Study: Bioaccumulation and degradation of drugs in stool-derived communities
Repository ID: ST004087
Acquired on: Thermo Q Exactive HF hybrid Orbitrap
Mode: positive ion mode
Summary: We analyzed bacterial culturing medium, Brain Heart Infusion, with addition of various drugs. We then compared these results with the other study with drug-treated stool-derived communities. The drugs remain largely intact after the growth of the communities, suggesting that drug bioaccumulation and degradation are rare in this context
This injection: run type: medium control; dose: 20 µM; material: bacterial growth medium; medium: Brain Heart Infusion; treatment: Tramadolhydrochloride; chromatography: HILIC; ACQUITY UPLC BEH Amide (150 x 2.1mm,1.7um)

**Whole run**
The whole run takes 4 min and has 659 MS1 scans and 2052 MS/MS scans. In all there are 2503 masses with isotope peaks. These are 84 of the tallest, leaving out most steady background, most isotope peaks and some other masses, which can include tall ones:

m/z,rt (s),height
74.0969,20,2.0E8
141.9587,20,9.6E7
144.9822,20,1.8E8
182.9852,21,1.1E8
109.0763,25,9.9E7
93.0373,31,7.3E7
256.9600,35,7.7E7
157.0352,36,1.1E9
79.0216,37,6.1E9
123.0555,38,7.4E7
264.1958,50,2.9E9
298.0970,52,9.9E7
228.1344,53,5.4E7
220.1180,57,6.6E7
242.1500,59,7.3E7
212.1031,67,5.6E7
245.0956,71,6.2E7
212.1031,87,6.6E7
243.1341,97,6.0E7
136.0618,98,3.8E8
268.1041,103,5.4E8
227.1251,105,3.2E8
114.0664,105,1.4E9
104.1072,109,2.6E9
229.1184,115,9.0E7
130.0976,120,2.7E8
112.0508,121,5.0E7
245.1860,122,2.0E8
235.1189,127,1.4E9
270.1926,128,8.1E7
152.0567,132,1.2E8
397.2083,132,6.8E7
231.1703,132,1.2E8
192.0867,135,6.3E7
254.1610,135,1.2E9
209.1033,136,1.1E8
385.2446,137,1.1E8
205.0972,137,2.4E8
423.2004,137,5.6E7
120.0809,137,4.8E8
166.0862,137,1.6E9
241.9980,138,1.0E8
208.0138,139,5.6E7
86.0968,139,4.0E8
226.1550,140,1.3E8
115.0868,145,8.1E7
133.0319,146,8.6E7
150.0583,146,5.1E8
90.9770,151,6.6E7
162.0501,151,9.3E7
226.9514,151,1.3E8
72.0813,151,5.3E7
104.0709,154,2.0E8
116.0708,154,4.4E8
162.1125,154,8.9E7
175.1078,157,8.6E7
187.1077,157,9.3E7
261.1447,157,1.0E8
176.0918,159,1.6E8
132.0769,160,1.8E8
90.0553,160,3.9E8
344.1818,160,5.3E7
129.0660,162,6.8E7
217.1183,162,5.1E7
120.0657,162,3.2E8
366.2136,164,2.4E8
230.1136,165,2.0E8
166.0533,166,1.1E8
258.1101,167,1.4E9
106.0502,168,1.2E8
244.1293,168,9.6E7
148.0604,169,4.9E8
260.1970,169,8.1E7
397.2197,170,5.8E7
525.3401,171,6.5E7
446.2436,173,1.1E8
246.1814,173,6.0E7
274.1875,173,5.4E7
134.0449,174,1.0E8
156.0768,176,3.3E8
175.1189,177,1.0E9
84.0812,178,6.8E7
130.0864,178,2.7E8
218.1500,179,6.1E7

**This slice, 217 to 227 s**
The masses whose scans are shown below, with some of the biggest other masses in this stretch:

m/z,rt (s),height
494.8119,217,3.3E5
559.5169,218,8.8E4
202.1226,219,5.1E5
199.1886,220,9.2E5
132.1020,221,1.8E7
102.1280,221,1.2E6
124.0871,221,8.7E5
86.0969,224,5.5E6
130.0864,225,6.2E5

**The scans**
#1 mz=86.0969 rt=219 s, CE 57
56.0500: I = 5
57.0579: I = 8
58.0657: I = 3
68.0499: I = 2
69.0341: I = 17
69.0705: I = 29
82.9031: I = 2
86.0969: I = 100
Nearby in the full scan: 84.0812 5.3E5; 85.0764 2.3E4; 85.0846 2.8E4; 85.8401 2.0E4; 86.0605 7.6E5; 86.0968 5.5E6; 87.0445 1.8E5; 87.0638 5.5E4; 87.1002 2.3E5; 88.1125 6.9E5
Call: Likely formula C5H11N ([M+H]+, ion C5H12N+). Confidence 0.80.
Ranked candidates for C5H11N [M+H]+:
  pentan-2-imine, CCCC(C)=N, p=0.15
  Piperidine, C1CCNCC1, p=0.10
  not listed, p=0.75
Assigned peaks:
  56.0500 C3H6N+ loss of C2H6
  58.0657 C3H8N+ loss of C2H4
  69.0705 C5H9+ loss of NH3
  86.0969 C5H12N+ (precursor)

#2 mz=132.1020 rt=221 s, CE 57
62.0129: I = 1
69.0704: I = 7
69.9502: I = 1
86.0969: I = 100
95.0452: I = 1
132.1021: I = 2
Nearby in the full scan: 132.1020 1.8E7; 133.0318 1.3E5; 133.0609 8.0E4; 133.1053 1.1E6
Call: Likely formula C6H13NO2 ([M+H]+, ion C6H14NO2+). Confidence 0.82. Class: Carboxylic acids and derivatives.
Ranked candidates for C6H13NO2 [M+H]+:
  Leucine, CC(C)CC(N)C(=O)O, p=0.27
  Norleucine, CCCCC(N)C(=O)O, p=0.05
  not listed, p=0.68
Assigned peaks:
  69.0704 C5H9+ loss of CH5NO2
  86.0969 C5H12N+ loss of CH2O2
  132.1021 C6H14NO2+ (precursor)

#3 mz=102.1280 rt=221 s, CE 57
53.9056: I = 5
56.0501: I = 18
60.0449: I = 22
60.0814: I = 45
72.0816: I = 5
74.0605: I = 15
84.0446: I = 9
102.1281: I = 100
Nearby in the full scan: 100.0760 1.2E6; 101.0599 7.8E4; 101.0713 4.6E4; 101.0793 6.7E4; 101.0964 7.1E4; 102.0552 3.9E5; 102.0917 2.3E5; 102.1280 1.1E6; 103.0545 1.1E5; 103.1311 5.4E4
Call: Composition C6H16N+; not identified further.

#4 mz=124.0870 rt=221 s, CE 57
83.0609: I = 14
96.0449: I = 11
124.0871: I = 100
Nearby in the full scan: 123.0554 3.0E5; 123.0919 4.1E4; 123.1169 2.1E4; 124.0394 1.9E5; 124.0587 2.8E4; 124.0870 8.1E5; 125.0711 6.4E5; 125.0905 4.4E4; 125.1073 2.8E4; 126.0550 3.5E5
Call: Composition C6H10N3+; not identified further. A better scan would help confirm this. Confidence 0.98.
Assigned peaks:
  83.0609 C4H7N2+ loss of C2H3N
  124.0871 C6H10N3+ (precursor)

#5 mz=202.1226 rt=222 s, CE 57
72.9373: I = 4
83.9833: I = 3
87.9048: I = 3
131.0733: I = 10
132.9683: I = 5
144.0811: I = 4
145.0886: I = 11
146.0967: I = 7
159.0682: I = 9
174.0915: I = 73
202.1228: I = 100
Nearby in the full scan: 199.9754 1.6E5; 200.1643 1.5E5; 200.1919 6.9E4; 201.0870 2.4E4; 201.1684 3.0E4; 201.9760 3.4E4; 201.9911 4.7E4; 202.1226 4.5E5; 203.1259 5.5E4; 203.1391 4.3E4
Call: Tentatively 6-ethoxy-2,4-dimethylquinoline, CCOc1ccc2nc(C)cc(C)c2c1 (C13H15NO, [M+H]+). Confidence 0.66.
Ranked candidates for C13H15NO [M+H]+:
  6-ethoxy-2,4-dimethylquinoline, CCOc1ccc2nc(C)cc(C)c2c1, p=0.66
  not listed, p=0.34
Assigned peaks:
  131.0733 C9H9N+•
  144.0811 C10H10N+ loss of C3H6O
  145.0886 C10H11N+•
  146.0967 C10H12N+ loss of C3H4O
  159.0682 C10H9NO+•
  174.0915 C11H12NO+ loss of C2H4
  202.1228 C13H16NO+ (precursor)

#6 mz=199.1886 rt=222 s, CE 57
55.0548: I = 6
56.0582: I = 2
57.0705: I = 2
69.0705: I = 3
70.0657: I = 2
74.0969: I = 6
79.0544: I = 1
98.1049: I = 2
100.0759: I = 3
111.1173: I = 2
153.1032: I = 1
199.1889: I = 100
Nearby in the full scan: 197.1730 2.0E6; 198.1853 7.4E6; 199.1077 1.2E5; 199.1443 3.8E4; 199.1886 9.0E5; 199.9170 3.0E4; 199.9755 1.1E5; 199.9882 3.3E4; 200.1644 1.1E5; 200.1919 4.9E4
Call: Likely Azacyclotridecan-2-one, O=C1CCCCCCCCCCCN1 (C12H23NO, [M+H]+). What was isolated is the M+1 isotope of that ion. Confidence 0.71.

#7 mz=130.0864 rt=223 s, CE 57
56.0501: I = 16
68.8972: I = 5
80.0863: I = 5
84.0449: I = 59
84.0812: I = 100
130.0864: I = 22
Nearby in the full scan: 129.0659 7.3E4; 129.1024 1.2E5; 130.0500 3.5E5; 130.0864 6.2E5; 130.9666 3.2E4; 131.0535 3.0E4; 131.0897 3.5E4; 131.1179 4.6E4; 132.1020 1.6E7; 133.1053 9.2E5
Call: Tentatively Pipecolic acid, O=C(O)C1CCCCN1 (C6H11NO2, [M+H]+). Confidence 0.70.
Ranked candidates for C6H11NO2 [M+H]+:
  Pipecolic acid, O=C(O)C1CCCCN1, p=0.70
  not listed, p=0.30
Assigned peaks:
  56.0501 C3H6N+ loss of C3H6O2
  84.0449 C4H6NO+ loss of C2H6O
  84.0812 C5H10N+ loss of CH2O2
  130.0864 C6H12NO2+ (precursor)

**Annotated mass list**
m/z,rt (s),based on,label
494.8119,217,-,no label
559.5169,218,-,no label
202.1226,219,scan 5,"tentatively 6-ethoxy-2,4-dimethylquinoline, C13H15NO [M+H]+"
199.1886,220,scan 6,perhaps an isotope peak of C12H24NO+
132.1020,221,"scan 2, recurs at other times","probably C6H13NO2 [M+H]+ (perhaps background, or a peak's tail)"
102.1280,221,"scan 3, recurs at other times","probably C6H16N+ (perhaps background, or a peak's tail)"
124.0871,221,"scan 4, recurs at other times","probably C6H10N3+ (perhaps background, or a peak's tail)"
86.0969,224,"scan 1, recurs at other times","probably C5H11N [M+H]+ (perhaps background, or a peak's tail)"
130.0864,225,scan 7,"tentatively Pipecolic acid, C6H11NO2 [M+H]+"